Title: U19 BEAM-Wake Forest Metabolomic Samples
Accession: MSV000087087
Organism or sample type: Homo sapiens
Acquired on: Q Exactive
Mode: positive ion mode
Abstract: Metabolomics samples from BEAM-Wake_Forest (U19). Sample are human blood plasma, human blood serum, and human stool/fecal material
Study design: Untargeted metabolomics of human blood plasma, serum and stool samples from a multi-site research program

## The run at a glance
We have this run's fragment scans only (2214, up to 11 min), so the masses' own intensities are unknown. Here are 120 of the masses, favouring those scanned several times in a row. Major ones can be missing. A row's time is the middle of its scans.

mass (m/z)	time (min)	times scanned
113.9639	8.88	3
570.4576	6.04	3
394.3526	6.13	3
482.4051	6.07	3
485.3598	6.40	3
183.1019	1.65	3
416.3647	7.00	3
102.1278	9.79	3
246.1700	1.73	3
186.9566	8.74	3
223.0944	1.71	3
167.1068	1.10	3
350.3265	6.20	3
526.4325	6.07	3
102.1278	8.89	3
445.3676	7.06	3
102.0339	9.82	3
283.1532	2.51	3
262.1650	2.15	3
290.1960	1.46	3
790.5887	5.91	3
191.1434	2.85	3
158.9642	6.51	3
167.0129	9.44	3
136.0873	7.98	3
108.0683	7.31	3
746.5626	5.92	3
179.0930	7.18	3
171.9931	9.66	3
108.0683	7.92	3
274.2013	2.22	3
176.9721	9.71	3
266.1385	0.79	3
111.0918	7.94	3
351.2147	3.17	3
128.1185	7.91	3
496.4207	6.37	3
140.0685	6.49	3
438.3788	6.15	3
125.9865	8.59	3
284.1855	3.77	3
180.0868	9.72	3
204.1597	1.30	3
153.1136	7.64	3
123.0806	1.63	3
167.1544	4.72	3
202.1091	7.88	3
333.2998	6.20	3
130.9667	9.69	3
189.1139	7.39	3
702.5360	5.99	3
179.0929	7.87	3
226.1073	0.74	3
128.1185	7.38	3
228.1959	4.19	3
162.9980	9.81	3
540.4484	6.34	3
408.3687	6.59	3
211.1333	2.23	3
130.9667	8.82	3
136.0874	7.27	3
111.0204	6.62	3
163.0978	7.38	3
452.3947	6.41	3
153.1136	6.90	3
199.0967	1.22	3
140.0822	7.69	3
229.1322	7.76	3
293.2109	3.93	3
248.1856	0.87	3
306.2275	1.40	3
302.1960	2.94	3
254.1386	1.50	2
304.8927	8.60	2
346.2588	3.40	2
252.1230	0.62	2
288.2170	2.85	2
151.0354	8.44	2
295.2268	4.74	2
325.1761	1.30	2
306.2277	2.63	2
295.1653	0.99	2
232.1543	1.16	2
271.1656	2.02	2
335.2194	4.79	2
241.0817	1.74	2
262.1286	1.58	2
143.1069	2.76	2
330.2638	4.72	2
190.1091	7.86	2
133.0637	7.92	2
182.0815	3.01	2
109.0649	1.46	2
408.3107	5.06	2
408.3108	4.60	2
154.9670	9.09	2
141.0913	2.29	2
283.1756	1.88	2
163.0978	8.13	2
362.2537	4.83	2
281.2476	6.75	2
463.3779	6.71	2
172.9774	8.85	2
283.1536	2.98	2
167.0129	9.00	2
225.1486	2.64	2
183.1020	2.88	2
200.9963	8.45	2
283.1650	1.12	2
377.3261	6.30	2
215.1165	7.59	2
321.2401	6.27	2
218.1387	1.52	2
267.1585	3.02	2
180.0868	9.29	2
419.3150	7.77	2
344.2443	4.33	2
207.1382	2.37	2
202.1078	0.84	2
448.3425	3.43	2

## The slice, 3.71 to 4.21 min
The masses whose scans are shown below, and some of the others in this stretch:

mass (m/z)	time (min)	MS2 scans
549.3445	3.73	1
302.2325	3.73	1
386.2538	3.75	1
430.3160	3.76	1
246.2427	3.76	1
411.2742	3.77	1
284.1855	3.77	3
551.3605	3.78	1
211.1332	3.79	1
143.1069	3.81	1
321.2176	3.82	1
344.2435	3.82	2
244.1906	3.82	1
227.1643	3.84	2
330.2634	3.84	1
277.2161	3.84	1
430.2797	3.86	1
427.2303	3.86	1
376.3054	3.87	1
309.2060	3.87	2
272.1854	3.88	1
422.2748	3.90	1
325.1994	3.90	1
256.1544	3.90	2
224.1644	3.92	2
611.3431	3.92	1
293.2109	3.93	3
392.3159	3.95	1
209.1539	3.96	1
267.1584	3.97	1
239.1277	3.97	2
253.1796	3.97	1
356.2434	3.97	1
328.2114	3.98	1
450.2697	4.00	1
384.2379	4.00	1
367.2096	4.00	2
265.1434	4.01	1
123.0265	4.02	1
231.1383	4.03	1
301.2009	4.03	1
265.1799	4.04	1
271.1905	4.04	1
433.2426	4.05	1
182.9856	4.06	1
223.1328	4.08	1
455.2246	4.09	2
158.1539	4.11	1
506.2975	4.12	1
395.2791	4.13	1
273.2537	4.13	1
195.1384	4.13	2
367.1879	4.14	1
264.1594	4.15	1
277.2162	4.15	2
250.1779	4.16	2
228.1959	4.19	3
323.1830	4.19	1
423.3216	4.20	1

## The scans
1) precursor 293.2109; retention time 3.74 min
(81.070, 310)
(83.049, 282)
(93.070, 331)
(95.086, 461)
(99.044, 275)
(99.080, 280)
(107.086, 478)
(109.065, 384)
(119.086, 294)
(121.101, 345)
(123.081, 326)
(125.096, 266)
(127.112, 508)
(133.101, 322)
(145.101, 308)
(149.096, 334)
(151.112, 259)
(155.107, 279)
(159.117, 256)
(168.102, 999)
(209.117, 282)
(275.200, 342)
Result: Ion C18H29O3+, likely [M+H]+ of C18H28O3; structure open. Estimated probability 0.75.
Peaks:
- 275.200: C18H27O2+
- 209.117: C12H17O3+
- 159.117: C12H15+
- 155.107: C9H15O2+
- 151.112: C10H15O+
- 149.096: C10H13O+
- 145.101: C11H13+
- 133.101: C10H13+
- 127.112: C8H15O+
- 125.096: C8H13O+
- 123.081: C8H11O+
- 121.101: C9H13+
- 119.086: C9H11+
- 109.065: C7H9O+
- 107.086: C8H11+
- 99.080: C6H11O+
- 99.044: C5H7O2+
- 95.086: C7H11+
- 93.070: C7H9+
- 83.049: C5H7O+
- 81.070: C6H9+

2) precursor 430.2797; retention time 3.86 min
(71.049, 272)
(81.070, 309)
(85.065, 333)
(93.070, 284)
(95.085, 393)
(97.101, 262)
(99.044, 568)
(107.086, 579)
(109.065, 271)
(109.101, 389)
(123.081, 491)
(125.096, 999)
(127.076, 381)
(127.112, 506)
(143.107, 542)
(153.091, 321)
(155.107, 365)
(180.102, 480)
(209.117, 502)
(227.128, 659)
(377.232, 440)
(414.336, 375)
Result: Ion formula C22H40NO7+; adduct and structure open. Estimated probability 0.97.
Peaks:
- 377.232: C22H33O5+
- 227.128: C12H19O4+
- 209.117: C12H17O3+
- 180.102: C10H14NO2+
- 155.107: C9H15O2+
- 153.091: C9H13O2+
- 143.107: C8H15O2+
- 127.112: C8H15O+
- 127.076: C7H11O2+
- 125.096: C8H13O+
- 123.081: C8H11O+
- 109.101: C8H13+
- 109.065: C7H9O+
- 107.086: C8H11+
- 99.044: C5H7O2+
- 97.101: C7H13+
- 95.085: C7H11+
- 93.070: C7H9+
- 85.065: C5H9O+
- 81.070: C6H9+
- 71.049: C4H7O+

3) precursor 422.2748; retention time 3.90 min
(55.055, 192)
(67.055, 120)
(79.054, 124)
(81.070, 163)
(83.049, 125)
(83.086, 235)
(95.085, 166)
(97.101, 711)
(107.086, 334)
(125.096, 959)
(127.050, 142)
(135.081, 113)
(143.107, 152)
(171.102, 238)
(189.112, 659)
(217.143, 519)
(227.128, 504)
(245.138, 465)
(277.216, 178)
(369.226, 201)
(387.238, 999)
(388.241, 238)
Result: Tentative composition C20H40NO8+.
Peaks:
- 387.238: C20H35O7+
- 277.216: C18H29O2+
- 245.138: C12H21O5+
- 227.128: C12H19O4+
- 217.143: C11H21O4+
- 189.112: C9H17O4+
- 171.102: C9H15O3+
- 143.107: C8H15O2+
- 135.081: C9H11O+
- 125.096: C8H13O+
- 107.086: C8H11+
- 97.101: C7H13+
- 95.085: C7H11+
- 83.086: C6H11+
- 83.049: C5H7O+
- 81.070: C6H9+
- 79.054: C6H7+
- 67.055: C5H7+
- 55.055: C4H7+

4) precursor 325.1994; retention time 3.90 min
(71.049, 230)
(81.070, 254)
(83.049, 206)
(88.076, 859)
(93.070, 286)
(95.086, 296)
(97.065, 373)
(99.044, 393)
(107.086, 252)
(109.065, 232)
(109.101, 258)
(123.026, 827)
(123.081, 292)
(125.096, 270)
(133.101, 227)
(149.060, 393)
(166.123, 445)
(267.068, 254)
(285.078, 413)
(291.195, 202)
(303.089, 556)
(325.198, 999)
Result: Tentative composition C16H30NaO5+. This ion alone may not settle the call. Estimated probability 0.67.
Peaks:
- 325.198: C16H30NaO5+ precursor
- 149.060: C9H9O2+
- 133.101: C10H13+
- 125.096: C8H13O+
- 123.081: C8H11O+
- 109.101: C8H13+
- 109.065: C7H9O+
- 107.086: C8H11+
- 99.044: C5H7O2+
- 97.065: C6H9O+
- 95.086: C7H11+
- 93.070: C7H9+
- 83.049: C5H7O+
- 81.070: C6H9+
- 71.049: C4H7O+

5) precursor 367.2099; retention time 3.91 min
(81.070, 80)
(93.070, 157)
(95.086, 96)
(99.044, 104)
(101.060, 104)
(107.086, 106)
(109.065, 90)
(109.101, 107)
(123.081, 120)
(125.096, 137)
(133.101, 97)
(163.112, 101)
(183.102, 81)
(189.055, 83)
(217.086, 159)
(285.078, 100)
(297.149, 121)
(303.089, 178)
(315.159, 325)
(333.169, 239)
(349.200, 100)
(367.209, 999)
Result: Ion C18H32NaO6+, likely [M+Na]+ of C18H32O6; structure open. This ion alone may not settle the call. Estimated probability 0.71.
Peaks:
- 367.209: C18H32NaO6+ precursor
- 349.200: C18H30NaO5+
- 183.102: C10H15O3+
- 163.112: C11H15O+
- 133.101: C10H13+
- 125.096: C8H13O+
- 123.081: C8H11O+
- 109.101: C8H13+
- 109.065: C7H9O+
- 107.086: C8H11+
- 101.060: C5H9O2+
- 99.044: C5H7O2+
- 95.086: C7H11+
- 93.070: C7H9+
- 81.070: C6H9+

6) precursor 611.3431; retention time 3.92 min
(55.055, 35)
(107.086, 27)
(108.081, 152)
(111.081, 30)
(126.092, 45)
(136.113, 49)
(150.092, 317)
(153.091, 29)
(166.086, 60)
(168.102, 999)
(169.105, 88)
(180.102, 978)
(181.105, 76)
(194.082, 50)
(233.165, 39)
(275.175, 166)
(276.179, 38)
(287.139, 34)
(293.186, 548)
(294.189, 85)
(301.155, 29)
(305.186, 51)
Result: Tentative composition C33H47N4O7+. Estimated probability 0.85. Class: Tetrapyrroles and derivatives.
Peaks:
- 305.186: C17H25N2O3+
- 293.186: C16H25N2O3+
- 275.175: C16H23N2O2+
- 194.082: C10H12NO3+
- 180.102: C10H14NO2+
- 168.102: C9H14NO2+
- 166.086: C9H12NO2+
- 150.092: C9H12NO+
- 136.113: C9H14N+
- 126.092: C7H12NO+
- 108.081: C7H10N+

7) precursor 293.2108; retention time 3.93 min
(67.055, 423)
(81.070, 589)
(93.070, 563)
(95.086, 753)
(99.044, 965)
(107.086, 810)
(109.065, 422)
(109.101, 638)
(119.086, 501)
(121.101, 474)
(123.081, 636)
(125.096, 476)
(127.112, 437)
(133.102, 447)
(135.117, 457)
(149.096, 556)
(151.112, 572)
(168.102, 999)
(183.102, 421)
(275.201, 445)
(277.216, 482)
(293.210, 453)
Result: Ion formula C18H29O3+; adduct and structure open. Estimated probability 1.00. Class: Fatty Acyls.
Peaks:
- 293.210: C18H29O3+ precursor
- 275.201: C18H27O2+
- 183.102: C10H15O3+
- 151.112: C10H15O+
- 149.096: C10H13O+
- 135.117: C10H15+
- 133.102: C10H13+
- 127.112: C8H15O+
- 125.096: C8H13O+
- 123.081: C8H11O+
- 121.101: C9H13+
- 119.086: C9H11+
- 109.101: C8H13+
- 109.065: C7H9O+
- 107.086: C8H11+
- 99.044: C5H7O2+
- 95.086: C7H11+
- 93.070: C7H9+
- 81.070: C6H9+
- 67.055: C5H7+

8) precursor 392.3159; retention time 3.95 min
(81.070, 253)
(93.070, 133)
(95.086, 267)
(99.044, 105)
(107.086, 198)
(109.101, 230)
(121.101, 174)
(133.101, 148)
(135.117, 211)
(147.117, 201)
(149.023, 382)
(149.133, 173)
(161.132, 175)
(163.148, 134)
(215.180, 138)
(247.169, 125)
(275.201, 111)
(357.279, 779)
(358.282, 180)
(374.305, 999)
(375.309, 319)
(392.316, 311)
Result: Tentatively CC(CCC(=O)O)C1CCC2C3C(O)CC4CC(N)CCC4(C)C3CCC12C or a related isomer (C24H41NO3, [M+H]+). Estimated probability 0.51. Class: Steroids and steroid derivatives.
Peaks:
- 392.316: C24H42NO3+ precursor
- 374.305: C24H40NO2+
- 357.279: C24H37O2+
- 275.201: C18H27O2+
- 247.169: C16H23O2+
- 215.180: C16H23+
- 163.148: C12H19+
- 161.132: C12H17+
- 149.133: C11H17+
- 149.023: C8H5O3+
- 147.117: C11H15+
- 135.117: C10H15+
- 133.101: C10H13+
- 121.101: C9H13+
- 109.101: C8H13+
- 107.086: C8H11+
- 99.044: C5H7O2+
- 95.086: C7H11+
- 93.070: C7H9+
- 81.070: C6H9+
Possible structures for C24H41NO3 [M+H]+ (probability):
- CC(CCC(=O)O)C1CCC2C3C(O)CC4CC(N)CCC4(C)C3CCC12C 12%
- CC(CCC(=O)O)C1CCC2C3CCC4CC(N)CCC4(C)C3CC(O)C12C 8%
- none of these 80%

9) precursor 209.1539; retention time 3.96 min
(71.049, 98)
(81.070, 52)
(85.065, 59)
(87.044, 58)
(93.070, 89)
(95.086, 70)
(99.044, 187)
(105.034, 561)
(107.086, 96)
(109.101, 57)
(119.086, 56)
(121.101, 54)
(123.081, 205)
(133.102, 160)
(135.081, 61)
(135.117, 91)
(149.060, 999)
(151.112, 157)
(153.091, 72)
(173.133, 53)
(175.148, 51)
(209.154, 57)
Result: Ion C13H21O2+, likely [M+H]+ of C13H20O2; structure open. Estimated probability 0.85.
Peaks:
- 209.154: C13H21O2+ precursor
- 173.133: C13H17+
- 153.091: C9H13O2+
- 151.112: C10H15O+
- 135.117: C10H15+
- 135.081: C9H11O+
- 133.102: C10H13+
- 123.081: C8H11O+
- 121.101: C9H13+
- 119.086: C9H11+
- 109.101: C8H13+
- 107.086: C8H11+
- 105.034: C7H5O+
- 99.044: C5H7O2+
- 95.086: C7H11+
- 93.070: C7H9+
- 87.044: C4H7O2+
- 85.065: C5H9O+
- 81.070: C6H9+
- 71.049: C4H7O+
Possible structures for C13H20O2 [M+H]+ (probability):
- CC(=O)C=CC12OC1(C)CCCC2(C)C 13%
- CC1=CC(=O)CC(C)(C)C1C=CC(C)O 6%
- none of these 81%

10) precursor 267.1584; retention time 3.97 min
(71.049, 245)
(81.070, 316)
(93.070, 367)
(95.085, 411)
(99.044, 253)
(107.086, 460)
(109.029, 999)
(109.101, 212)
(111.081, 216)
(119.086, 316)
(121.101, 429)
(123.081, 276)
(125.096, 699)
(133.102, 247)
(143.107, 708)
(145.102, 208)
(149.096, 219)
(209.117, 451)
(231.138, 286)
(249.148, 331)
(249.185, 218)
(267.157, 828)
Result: Losses from the precursor: H2O to 249.148, 2 H2O to 231.138, C6H10O4 to 121.101. Formula candidates: C15H23O4+, score 0.83. Under C15H23O4+: fragments: 249.148 C15H21O3+, 231.138 C15H19O2+, 209.117 C12H17O3+, 149.096 C10H13O+, 145.102 C11H13+, 143.107 C8H15O2+, 133.102 C10H13+, 125.096 C8H13O+, 123.081 C8H11O+, 121.101 C9H13+, 119.086 C9H11+, 111.081 C7H11O+, 109.101 C8H13+, 109.029 C6H5O2+, 107.086 C8H11+, 99.044 C5H7O2+, 95.085 C7H11+, 93.070 C7H9+, 81.070 C6H9+, 71.049 C4H7O+. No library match.

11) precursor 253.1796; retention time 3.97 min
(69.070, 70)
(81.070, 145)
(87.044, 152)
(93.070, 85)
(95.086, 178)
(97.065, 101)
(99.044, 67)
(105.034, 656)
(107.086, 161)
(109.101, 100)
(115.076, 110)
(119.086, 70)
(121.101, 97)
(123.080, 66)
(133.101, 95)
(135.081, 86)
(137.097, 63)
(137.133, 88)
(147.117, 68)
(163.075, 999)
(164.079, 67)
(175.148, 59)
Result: Ion C15H25O3+, likely [M+H]+ of C15H24O3; structure open. Estimated probability 0.85.
Peaks:
- 175.148: C13H19+
- 147.117: C11H15+
- 137.133: C10H17+
- 137.097: C9H13O+
- 135.081: C9H11O+
- 133.101: C10H13+
- 123.080: C8H11O+
- 121.101: C9H13+
- 119.086: C9H11+
- 115.076: C6H11O2+
- 109.101: C8H13+
- 107.086: C8H11+
- 105.034: C7H5O+
- 99.044: C5H7O2+
- 97.065: C6H9O+
- 95.086: C7H11+
- 93.070: C7H9+
- 87.044: C4H7O2+
- 81.070: C6H9+
- 69.070: C5H9+

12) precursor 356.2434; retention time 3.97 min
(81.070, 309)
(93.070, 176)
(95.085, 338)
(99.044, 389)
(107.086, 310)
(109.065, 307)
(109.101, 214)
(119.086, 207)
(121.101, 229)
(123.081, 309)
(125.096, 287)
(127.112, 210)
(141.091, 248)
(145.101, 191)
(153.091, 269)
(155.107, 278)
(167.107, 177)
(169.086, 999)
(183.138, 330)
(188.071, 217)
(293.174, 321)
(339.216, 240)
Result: Ion formula C19H34NO5+; adduct and structure open. Estimated probability 1.00.
Peaks:
- 339.216: C19H31O5+
- 188.071: C11H10NO2+
- 183.138: C11H19O2+
- 169.086: C9H13O3+
- 167.107: C10H15O2+
- 155.107: C9H15O2+
- 153.091: C9H13O2+
- 145.101: C11H13+
- 141.091: C8H13O2+
- 127.112: C8H15O+
- 125.096: C8H13O+
- 123.081: C8H11O+
- 121.101: C9H13+
- 119.086: C9H11+
- 109.101: C8H13+
- 109.065: C7H9O+
- 107.086: C8H11+
- 99.044: C5H7O2+
- 95.085: C7H11+
- 93.070: C7H9+
- 81.070: C6H9+

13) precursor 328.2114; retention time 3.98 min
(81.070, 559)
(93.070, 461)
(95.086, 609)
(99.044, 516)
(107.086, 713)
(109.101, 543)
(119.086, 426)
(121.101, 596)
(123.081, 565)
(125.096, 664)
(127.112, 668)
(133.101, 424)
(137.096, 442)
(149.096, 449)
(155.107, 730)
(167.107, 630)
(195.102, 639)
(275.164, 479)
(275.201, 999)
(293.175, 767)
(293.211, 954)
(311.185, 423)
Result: Losses from the precursor: NH3 to 311.185, H2O + NH3 to 293.175. By mass alone: 155.107 C9H15O2+, 149.096 C10H13O+, 137.096 C9H13O+, 133.101 C10H13+, 127.112 C8H15O+, 125.096 C8H13O+, 123.081 C8H11O+, 121.101 C9H13+, 119.086 C9H11+, 109.101 C8H13+, 107.086 C8H11+, 99.044 C5H7O2+, 95.086 C7H11+, 93.070 C7H9+, 81.070 C6H9+. No formula scored well. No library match.

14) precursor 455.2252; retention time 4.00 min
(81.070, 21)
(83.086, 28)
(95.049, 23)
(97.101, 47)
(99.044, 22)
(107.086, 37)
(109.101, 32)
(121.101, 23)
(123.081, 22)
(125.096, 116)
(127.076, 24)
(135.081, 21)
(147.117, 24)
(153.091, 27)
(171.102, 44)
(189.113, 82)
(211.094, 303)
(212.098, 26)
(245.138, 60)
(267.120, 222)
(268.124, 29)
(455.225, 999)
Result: Tentative composition C21H36NaO9+.
Peaks:
- 455.225: C21H36NaO9+ precursor
- 267.120: C12H20NaO5+
- 245.138: C12H21O5+
- 211.094: C9H16NaO4+
- 189.113: C9H17O4+
- 171.102: C9H15O3+
- 153.091: C9H13O2+
- 147.117: C11H15+
- 135.081: C9H11O+
- 127.076: C7H11O2+
- 125.096: C8H13O+
- 123.081: C8H11O+
- 121.101: C9H13+
- 109.101: C8H13+
- 107.086: C8H11+
- 99.044: C5H7O2+
- 97.101: C7H13+
- 95.049: C6H7O+
- 83.086: C6H11+
- 81.070: C6H9+

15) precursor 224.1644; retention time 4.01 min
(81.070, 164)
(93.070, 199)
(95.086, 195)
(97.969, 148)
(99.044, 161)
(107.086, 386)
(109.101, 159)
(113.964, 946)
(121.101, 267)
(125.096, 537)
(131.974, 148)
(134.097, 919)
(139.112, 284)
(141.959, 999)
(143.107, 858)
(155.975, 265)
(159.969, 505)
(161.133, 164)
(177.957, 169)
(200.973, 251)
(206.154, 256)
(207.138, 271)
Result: Tentative composition C13H22NO2+. Estimated probability 0.77.
Peaks:
- 207.138: C13H19O2+
- 206.154: C13H20NO+
- 161.133: C12H17+
- 143.107: C8H15O2+
- 139.112: C9H15O+
- 134.097: C9H12N+
- 125.096: C8H13O+
- 121.101: C9H13+
- 109.101: C8H13+
- 107.086: C8H11+
- 99.044: C5H7O2+
- 95.086: C7H11+
- 93.070: C7H9+
- 81.070: C6H9+

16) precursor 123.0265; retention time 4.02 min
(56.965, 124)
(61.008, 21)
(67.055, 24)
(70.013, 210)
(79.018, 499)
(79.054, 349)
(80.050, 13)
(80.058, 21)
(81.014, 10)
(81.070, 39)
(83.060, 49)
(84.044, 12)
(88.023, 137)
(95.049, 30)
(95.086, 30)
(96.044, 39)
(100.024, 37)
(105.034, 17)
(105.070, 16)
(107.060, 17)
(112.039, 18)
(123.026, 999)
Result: No formula scored well. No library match.

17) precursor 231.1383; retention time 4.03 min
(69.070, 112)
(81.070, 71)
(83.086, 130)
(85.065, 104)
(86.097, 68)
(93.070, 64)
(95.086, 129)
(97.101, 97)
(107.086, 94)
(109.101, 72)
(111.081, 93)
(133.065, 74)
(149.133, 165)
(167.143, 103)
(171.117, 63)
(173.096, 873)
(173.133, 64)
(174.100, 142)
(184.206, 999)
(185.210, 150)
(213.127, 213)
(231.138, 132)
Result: Tentative composition C15H19O2+. Estimated probability 0.83.
Peaks:
- 231.138: C15H19O2+ precursor
- 213.127: C15H17O+
- 173.133: C13H17+
- 173.096: C12H13O+
- 171.117: C13H15+
- 149.133: C11H17+
- 133.065: C9H9O+
- 111.081: C7H11O+
- 109.101: C8H13+
- 107.086: C8H11+
- 97.101: C7H13+
- 95.086: C7H11+
- 93.070: C7H9+
- 85.065: C5H9O+
- 83.086: C6H11+
- 81.070: C6H9+
- 69.070: C5H9+
Possible structures for C15H18O2 [M+H]+ (probability):
- Lindenenol, C=C1C2CC2C2(C)Cc3occ(C)c3C(O)C12 15%
- none of these 85%

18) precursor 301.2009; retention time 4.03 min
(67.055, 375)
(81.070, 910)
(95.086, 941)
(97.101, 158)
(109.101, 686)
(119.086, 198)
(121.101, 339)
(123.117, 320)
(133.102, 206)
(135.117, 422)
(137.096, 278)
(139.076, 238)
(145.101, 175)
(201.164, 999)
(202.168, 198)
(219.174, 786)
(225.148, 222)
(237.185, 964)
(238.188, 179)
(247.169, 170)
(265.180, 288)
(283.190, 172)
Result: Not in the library, but it fragments like a known compound (O=C(O)CCCCCCCCCCC(=O)CCCCC(=O)O) offset by -14.0157 = -CH2. Likely C16H28O5, observed as [M+H]+. Probably one CH2 fewer (demethylated form or lower homolog); the site is not known. The link is tentative.
Peaks:
- 283.190: C16H27O4+
- 265.180: C16H25O3+
- 247.169: C16H23O2+
- 237.185: C15H25O2+
- 219.174: C15H23O+
- 201.164: C15H21+
- 145.101: C11H13+
- 137.096: C9H13O+
- 135.117: C10H15+
- 133.102: C10H13+
- 123.117: C9H15+
- 121.101: C9H13+
- 119.086: C9H11+
- 109.101: C8H13+
- 97.101: C7H13+
- 95.086: C7H11+
- 81.070: C6H9+
- 67.055: C5H7+

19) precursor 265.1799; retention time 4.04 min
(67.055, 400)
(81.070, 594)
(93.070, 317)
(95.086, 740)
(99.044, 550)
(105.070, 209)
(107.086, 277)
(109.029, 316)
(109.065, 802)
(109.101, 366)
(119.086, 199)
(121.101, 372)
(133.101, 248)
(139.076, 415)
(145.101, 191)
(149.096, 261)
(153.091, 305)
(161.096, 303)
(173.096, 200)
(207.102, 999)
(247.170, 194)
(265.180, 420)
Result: Elutes with scan 18, and together they fit one molecule, C16H28O5, as [M+H]+ there and [M+H-2H2O]+ here. The ion is then C16H25O3+.
Peaks:
- 265.180: C16H25O3+ precursor
- 247.170: C16H23O2+
- 207.102: C12H15O3+
- 161.096: C11H13O+
- 153.091: C9H13O2+
- 149.096: C10H13O+
- 145.101: C11H13+
- 139.076: C8H11O2+
- 133.101: C10H13+
- 121.101: C9H13+
- 119.086: C9H11+
- 109.101: C8H13+
- 109.065: C7H9O+
- 109.029: C6H5O2+
- 107.086: C8H11+
- 105.070: C8H9+
- 99.044: C5H7O2+
- 95.086: C7H11+
- 93.070: C7H9+
- 81.070: C6H9+
- 67.055: C5H7+

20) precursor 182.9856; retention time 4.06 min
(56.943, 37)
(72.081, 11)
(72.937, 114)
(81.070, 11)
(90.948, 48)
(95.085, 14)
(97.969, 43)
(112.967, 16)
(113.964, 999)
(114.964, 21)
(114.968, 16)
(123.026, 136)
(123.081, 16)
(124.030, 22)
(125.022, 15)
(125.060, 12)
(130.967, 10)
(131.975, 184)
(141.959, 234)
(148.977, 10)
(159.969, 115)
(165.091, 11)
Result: Reads as inorganic or metal-containing ion. Estimated probability 0.80.

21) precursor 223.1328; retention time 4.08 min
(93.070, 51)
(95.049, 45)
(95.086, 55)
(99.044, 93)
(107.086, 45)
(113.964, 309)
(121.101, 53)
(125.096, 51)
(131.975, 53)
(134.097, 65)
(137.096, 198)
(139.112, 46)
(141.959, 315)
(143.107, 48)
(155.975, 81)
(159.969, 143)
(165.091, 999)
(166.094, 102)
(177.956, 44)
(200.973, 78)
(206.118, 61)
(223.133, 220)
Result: Ion C13H19O3+, likely [M+H]+ of C13H18O3; structure open. This scan alone may not settle the call. Estimated probability 0.85.
Peaks:
- 223.133: C13H19O3+ precursor
- 165.091: C10H13O2+
- 143.107: C8H15O2+
- 139.112: C9H15O+
- 137.096: C9H13O+
- 125.096: C8H13O+
- 121.101: C9H13+
- 107.086: C8H11+
- 99.044: C5H7O2+
- 95.086: C7H11+
- 95.049: C6H7O+
- 93.070: C7H9+

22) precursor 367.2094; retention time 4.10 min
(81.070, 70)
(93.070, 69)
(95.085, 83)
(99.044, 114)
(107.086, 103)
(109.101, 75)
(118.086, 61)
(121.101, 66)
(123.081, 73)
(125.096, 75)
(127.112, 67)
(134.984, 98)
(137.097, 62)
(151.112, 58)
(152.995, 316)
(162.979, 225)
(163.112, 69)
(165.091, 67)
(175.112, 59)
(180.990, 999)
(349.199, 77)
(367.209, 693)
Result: Ion formula C18H32NaO6+; adduct and structure open. This ion alone may not settle the call.

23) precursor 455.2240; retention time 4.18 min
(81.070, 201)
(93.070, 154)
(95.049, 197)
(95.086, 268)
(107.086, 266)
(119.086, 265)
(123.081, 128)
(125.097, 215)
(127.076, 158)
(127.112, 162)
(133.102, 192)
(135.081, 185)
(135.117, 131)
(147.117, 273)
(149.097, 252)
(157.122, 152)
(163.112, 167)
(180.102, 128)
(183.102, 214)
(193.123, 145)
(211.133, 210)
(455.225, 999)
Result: Tentative composition C21H36NaO9+.
Peaks:
- 455.225: C21H36NaO9+ precursor
- 211.133: C12H19O3+
- 193.123: C12H17O2+
- 183.102: C10H15O3+
- 163.112: C11H15O+
- 157.122: C9H17O2+
- 149.097: C10H13O+
- 147.117: C11H15+
- 135.117: C10H15+
- 135.081: C9H11O+
- 133.102: C10H13+
- 127.112: C8H15O+
- 127.076: C7H11O2+
- 125.097: C8H13O+
- 123.081: C8H11O+
- 119.086: C9H11+
- 107.086: C8H11+
- 95.086: C7H11+
- 95.049: C6H7O+
- 93.070: C7H9+
- 81.070: C6H9+

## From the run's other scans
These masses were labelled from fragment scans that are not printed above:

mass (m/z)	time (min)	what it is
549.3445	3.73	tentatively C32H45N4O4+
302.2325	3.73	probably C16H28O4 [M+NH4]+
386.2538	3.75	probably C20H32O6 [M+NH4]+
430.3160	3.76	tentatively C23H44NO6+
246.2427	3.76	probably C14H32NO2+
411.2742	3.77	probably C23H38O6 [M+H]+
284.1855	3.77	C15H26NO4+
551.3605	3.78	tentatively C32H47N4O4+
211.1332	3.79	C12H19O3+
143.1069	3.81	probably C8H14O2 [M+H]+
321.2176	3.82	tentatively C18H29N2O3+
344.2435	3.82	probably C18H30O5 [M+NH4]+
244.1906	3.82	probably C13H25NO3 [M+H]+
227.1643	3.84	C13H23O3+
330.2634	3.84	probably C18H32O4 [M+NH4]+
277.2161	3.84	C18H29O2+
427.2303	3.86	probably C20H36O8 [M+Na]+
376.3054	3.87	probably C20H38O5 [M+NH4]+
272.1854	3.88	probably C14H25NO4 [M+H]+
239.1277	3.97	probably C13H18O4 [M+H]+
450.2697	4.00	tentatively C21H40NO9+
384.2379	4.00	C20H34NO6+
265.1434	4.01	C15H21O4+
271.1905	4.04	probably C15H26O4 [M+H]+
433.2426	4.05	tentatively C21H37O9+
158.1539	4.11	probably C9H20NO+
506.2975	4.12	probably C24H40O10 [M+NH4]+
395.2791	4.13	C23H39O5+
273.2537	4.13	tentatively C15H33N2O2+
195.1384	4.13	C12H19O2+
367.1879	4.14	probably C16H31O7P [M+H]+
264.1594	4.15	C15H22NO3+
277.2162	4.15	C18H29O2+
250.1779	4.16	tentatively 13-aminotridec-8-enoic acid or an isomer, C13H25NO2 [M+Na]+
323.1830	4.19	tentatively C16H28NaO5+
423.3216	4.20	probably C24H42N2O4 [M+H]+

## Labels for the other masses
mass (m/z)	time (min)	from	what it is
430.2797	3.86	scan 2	C22H40NO7+
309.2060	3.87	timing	probably [M+H-H2O]+ of the molecule that gives 344.2435 (C18H30O5)
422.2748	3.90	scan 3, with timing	probably [M+NH4]+ of the molecule that gives 427.2303 (C20H36O8)
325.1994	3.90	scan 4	tentatively C16H30NaO5+
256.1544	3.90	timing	probably [M+NH4]+ of the molecule that gives 239.1277 (C13H18O4)
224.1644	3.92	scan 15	tentatively C13H22NO2+
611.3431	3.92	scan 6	tentatively C33H47N4O7+
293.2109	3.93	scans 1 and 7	probably C18H28O3 [M+H]+
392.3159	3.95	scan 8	tentatively CC(CCC(=O)O)C1CCC2C3C(O)CC4CC(N)CCC4(C)C3CCC12C or an isomer, C24H41NO3 [M+H]+
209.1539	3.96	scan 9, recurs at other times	probably C13H20O2 [M+H]+ (perhaps background, or a peak's tail)
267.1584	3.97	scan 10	unassigned
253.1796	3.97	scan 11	probably C15H24O3 [M+H]+
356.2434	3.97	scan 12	C19H34NO5+
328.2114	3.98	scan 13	unassigned
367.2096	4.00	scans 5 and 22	probably C18H32O6 [M+Na]+
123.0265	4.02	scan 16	unassigned
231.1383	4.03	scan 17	tentatively C15H19O2+
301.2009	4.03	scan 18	probably C16H28O5 [M+H]+
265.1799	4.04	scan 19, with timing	probably [M+H-2H2O]+ of the molecule that gives 301.2009 (C16H28O5)
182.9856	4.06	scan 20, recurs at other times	probably an inorganic or metal-containing ion (perhaps background, or a peak's tail)
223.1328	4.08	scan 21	probably C13H18O3 [M+H]+
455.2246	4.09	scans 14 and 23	tentatively C21H36NaO9+
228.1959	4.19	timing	probably [M+H]+ of the molecule that gives 250.1779 (tentatively 13-aminotridec-8-enoic acid or an isomer)

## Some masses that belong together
- At 3.82 min, 2 masses probably come from one molecule, C18H30O5: 344.2435 [M+NH4]+ and 309.2060 [M+H-H2O]+.
- At 3.86 min, 2 masses probably come from one molecule, C20H36O8: 427.2303 [M+Na]+ and 422.2748 [M+NH4]+.
- At 3.97 min, 2 masses probably come from one molecule, C13H18O4: 239.1277 [M+H]+ and 256.1544 [M+NH4]+.
- At 4.03 min, 2 masses probably come from one molecule, C16H28O5: 301.2009 [M+H]+ and 265.1799 [M+H-2H2O]+.
- At 4.16 min, 2 masses probably come from one molecule, tentatively 13-aminotridec-8-enoic acid or an isomer (C13H25NO2): 250.1779 [M+Na]+ and 228.1959 [M+H]+.